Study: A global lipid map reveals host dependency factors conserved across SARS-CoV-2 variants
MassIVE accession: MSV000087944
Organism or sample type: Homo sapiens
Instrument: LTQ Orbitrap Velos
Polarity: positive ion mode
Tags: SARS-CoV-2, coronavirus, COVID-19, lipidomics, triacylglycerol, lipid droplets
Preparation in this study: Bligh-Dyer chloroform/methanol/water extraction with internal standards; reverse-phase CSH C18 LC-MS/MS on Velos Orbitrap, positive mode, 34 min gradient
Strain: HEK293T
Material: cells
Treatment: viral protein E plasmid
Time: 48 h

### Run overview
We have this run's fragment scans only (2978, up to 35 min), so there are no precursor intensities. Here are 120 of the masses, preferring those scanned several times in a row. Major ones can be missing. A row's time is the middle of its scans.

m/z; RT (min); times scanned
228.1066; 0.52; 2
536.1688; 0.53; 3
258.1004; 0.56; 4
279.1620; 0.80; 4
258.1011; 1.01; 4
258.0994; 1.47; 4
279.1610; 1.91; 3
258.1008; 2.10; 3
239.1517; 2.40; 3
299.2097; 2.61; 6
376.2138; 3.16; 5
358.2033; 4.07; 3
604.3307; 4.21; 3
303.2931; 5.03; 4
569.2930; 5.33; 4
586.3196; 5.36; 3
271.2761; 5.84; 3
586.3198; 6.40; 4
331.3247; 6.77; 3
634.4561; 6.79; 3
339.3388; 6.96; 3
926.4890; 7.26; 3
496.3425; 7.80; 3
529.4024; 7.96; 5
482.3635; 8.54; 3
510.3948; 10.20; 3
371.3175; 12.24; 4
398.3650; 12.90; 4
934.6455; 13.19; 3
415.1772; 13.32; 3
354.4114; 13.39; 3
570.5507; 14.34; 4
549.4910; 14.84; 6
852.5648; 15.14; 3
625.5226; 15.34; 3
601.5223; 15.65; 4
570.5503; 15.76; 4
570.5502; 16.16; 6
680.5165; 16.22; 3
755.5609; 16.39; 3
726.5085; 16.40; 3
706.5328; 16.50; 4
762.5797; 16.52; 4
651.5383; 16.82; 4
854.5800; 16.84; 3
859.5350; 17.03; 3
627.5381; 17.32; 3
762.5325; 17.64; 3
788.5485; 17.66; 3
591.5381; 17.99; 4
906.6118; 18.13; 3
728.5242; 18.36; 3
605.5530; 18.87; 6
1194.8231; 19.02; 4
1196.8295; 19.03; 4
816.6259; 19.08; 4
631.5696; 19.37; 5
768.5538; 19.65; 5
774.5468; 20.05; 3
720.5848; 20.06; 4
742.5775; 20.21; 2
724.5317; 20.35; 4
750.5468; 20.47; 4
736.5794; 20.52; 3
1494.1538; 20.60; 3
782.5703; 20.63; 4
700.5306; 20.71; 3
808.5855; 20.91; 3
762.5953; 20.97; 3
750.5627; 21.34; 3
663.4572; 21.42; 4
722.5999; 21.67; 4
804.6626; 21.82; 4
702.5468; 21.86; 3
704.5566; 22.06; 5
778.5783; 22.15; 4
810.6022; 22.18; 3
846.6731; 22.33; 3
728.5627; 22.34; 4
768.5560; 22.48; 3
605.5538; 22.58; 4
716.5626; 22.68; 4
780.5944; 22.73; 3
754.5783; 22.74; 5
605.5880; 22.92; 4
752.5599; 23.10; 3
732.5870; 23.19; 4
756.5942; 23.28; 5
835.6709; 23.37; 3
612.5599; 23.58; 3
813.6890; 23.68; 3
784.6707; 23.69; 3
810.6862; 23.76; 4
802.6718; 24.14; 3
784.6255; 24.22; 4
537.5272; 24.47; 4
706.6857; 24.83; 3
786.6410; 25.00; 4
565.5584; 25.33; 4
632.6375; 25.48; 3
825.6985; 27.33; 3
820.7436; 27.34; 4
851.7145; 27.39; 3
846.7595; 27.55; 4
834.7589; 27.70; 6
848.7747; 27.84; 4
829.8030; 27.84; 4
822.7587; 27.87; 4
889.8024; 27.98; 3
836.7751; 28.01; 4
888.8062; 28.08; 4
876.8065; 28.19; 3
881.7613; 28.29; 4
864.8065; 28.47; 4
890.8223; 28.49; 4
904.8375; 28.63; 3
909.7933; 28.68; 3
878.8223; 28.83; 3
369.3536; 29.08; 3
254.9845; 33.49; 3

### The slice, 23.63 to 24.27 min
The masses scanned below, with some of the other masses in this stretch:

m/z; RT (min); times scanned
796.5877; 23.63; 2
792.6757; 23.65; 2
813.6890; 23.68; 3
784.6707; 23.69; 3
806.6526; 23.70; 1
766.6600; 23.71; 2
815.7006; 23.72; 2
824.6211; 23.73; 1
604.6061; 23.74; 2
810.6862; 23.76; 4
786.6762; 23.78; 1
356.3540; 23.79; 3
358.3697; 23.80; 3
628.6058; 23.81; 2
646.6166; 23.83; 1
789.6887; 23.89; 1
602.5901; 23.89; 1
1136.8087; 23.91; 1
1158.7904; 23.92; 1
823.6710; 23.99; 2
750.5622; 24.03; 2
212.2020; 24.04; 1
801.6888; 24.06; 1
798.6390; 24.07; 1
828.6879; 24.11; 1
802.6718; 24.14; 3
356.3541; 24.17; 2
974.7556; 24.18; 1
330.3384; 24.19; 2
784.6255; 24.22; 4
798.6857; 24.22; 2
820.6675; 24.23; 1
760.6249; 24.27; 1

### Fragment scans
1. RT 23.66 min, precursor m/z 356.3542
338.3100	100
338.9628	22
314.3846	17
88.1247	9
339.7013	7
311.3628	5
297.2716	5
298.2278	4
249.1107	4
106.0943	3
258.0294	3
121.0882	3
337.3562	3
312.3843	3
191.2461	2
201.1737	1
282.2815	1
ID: Ion formula C22H46NO2+; adduct and structure open. Some main peaks are unassigned, so the spectrum may be mixed.

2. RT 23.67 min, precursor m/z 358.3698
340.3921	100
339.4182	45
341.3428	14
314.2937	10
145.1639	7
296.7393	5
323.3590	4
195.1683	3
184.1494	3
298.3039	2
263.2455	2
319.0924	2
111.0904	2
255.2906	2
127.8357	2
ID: Ion formula C22H48NO2+; adduct and structure open. Some main peaks are unassigned, so the spectrum may be mixed.

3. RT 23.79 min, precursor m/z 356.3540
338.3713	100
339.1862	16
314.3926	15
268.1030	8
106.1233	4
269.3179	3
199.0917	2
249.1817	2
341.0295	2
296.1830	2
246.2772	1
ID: Tentative composition C22H46NO2+. Some main peaks are unassigned, so the spectrum may be mixed.

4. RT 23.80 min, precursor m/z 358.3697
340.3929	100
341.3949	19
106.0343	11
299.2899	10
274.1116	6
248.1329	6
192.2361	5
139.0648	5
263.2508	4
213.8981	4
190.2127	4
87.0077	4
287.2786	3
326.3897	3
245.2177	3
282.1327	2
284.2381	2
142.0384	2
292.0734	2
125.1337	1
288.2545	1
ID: Tentative composition C22H48NO2+.

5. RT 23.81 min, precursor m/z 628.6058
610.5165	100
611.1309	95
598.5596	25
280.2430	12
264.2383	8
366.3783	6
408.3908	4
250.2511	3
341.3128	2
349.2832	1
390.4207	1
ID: Ion formula C42H78NO2+; adduct and structure open. This scan alone may not settle the call. Some main peaks are unassigned, so the spectrum may be mixed.

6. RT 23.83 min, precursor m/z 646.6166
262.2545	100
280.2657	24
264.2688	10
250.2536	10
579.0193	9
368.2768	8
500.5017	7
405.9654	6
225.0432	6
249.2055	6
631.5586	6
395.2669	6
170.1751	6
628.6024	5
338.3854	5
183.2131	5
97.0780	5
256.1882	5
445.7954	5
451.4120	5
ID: Ion C42H80NO3+, likely [M+H]+ of C42H79NO3; structure open. This scan alone may not settle the call.
Peak assignments: m/z 250.2536 C17H32N+; m/z 262.2545 C18H32N+; m/z 280.2657 C18H34NO+

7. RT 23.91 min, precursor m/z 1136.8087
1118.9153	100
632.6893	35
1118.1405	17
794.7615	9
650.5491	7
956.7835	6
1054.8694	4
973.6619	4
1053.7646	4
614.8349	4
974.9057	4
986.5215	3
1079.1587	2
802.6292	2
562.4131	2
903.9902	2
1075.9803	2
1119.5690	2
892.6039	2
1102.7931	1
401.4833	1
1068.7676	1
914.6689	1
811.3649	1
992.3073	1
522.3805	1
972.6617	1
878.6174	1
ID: Ion formula C60H114NO18+; adduct and structure open. This scan alone may not settle the call. Some main peaks are unassigned, so the spectrum may be mixed.

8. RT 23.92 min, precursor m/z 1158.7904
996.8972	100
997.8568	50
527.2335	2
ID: Tentative composition C60H113NNaO18+. This ion alone may not settle the call.

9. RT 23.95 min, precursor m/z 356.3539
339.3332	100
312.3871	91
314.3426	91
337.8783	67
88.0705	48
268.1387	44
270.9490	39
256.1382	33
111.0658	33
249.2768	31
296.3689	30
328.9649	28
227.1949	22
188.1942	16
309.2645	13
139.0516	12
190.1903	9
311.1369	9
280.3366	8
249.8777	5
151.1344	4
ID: Ion formula C22H46NO2+; adduct and structure open. Some main peaks are unassigned, so the spectrum may be mixed.

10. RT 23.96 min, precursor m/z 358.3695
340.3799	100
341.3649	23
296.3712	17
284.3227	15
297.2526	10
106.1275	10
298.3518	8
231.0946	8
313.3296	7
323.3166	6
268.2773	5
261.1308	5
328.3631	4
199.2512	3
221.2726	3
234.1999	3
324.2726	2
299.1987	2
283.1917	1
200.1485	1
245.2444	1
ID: Tentative composition C22H48NO2+. This scan alone may not settle the call.

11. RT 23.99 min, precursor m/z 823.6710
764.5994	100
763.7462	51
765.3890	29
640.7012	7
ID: Likely the lipid SM 41:1;O2 (C46H93N2O6P, [M+Na]+).
Peak assignments: m/z 764.5994 C43H84NNaO6P+ (C3H9N lost)

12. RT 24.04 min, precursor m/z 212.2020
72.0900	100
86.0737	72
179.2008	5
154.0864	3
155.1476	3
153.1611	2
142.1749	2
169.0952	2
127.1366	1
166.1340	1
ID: Tentative composition C13H26NO+. Some main peaks are unassigned, so the spectrum may be mixed.

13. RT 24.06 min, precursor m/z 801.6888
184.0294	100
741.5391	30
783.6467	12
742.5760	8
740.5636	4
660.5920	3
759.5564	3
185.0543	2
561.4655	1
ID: Elutes with scan 11, and the two masses fit one molecule, C46H93N2O6P, as [M+Na]+ there and [M+H]+ here. The ion is then C46H94N2O6P+.
Peak assignments: m/z 184.0294 C8H9O3P+•

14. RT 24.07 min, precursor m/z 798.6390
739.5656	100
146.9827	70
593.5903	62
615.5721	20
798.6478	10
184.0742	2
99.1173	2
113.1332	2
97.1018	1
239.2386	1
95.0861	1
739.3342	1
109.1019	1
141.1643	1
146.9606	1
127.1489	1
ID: Likely the lipid PC O-36:0 (C44H90NO7P, [M+Na]+).
Peak assignments: m/z 146.9827 C2H5NaO4P+; m/z 593.5903 C39H77O3+; m/z 615.5721 C39H76NaO3+ (C5H14NO4P lost); m/z 739.5656 C41H81NaO7P+ (C3H9N lost); m/z 798.6478 precursor

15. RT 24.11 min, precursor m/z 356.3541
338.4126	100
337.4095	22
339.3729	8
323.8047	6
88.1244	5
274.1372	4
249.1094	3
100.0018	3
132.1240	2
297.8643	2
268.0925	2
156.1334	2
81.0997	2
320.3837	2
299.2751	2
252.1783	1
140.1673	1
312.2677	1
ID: Ion formula C22H46NO2+; adduct and structure open. Some main peaks are unassigned, so the spectrum may be mixed.

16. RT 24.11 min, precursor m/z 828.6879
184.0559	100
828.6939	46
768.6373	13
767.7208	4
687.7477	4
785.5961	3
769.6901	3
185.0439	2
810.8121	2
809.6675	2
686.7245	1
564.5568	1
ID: Tentative composition C48H95NO7P+. This scan alone may not settle the call.

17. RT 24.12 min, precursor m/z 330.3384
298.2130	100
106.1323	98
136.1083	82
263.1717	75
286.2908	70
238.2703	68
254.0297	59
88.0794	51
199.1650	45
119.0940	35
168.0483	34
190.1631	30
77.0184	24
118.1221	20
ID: Tentative composition C20H44NO2+. Some main peaks are unassigned, so the spectrum may be mixed.

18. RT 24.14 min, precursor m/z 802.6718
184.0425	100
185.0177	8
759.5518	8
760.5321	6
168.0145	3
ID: Tentative composition C46H93NO7P+. This scan alone may not settle the call.

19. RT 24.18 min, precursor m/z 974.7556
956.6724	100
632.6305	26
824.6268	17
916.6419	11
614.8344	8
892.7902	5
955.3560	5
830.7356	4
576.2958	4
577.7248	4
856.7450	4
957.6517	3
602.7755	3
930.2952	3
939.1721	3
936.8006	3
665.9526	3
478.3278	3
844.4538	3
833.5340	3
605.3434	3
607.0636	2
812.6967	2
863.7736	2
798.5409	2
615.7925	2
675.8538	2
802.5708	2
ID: Tentative composition C54H104NO13+. Some main peaks are unassigned, so the spectrum may be mixed.

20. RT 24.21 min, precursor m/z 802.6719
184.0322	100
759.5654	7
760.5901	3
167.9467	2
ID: Ion C46H93NO7P+, likely [M+H]+ of C46H92NO7P; structure open. Class: Glycerophospholipids. This scan alone may not settle the call.

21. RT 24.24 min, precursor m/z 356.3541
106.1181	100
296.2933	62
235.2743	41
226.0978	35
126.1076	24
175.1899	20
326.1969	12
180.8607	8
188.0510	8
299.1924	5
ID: Tentative composition C22H46NO2+. Some main peaks are unassigned, so the spectrum may be mixed.

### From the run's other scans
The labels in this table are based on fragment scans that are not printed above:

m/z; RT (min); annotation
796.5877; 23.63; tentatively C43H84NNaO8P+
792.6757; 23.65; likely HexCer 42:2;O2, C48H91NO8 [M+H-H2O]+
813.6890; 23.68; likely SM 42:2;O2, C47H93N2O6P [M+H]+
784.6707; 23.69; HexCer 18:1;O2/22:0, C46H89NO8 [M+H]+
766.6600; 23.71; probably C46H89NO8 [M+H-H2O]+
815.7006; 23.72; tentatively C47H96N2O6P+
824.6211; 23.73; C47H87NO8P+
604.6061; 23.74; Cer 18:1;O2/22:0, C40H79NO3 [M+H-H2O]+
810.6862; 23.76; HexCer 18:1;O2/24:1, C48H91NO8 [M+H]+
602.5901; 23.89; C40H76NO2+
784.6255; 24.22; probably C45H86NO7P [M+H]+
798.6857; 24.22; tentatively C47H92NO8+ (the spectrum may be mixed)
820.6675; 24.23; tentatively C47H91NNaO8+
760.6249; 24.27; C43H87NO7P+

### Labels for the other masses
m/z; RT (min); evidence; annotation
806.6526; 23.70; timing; probably [M+Na]+ of the molecule that gives 784.6707 (HexCer 18:1;O2/22:0)
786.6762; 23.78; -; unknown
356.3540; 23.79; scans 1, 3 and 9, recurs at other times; probably C22H46NO2+ (the spectrum may be mixed) (perhaps background, or a peak's tail)
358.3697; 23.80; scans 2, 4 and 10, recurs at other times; probably C22H48NO2+ (the spectrum may be mixed) (perhaps background, or a peak's tail)
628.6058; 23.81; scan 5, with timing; probably [M+H-H2O]+ of the molecule that gives 646.6166 (C42H79NO3)
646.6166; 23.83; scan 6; probably C42H79NO3 [M+H]+
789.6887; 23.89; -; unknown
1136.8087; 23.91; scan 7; probably C60H114NO18+ (the spectrum may be mixed)
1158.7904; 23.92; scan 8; tentatively C60H113NNaO18+
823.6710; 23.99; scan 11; likely SM 41:1;O2, C46H93N2O6P [M+Na]+
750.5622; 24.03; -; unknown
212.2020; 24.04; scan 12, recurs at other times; tentatively C13H26NO+ (the spectrum may be mixed) (perhaps background, or a peak's tail)
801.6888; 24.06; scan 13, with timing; probably [M+H]+ of the molecule that gives 823.6710 (likely SM 41:1;O2)
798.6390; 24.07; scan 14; likely PC O-36:0, C44H90NO7P [M+Na]+
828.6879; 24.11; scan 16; tentatively C48H95NO7P+
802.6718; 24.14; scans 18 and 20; probably C46H92NO7P [M+H]+
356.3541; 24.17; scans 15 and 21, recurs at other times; probably C22H46NO2+ (the spectrum may be mixed) (perhaps background, or a peak's tail)
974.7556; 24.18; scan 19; tentatively C54H104NO13+ (the spectrum may be mixed)
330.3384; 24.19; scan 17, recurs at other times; tentatively C20H44NO2+ (the spectrum may be mixed) (perhaps background, or a peak's tail)

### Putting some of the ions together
- At 23.69 min, 2 masses probably come from one molecule, HexCer 18:1;O2/22:0 (C46H89NO8): 784.6707 [M+H]+ and 806.6526 [M+Na]+.
- At 23.83 min, 2 masses probably come from one molecule, C42H79NO3: 646.6166 [M+H]+ and 628.6058 [M+H-H2O]+.
- At 23.99 min, 2 masses probably come from one molecule, likely SM 41:1;O2 (C46H93N2O6P): 823.6710 [M+Na]+ and 801.6888 [M+H]+.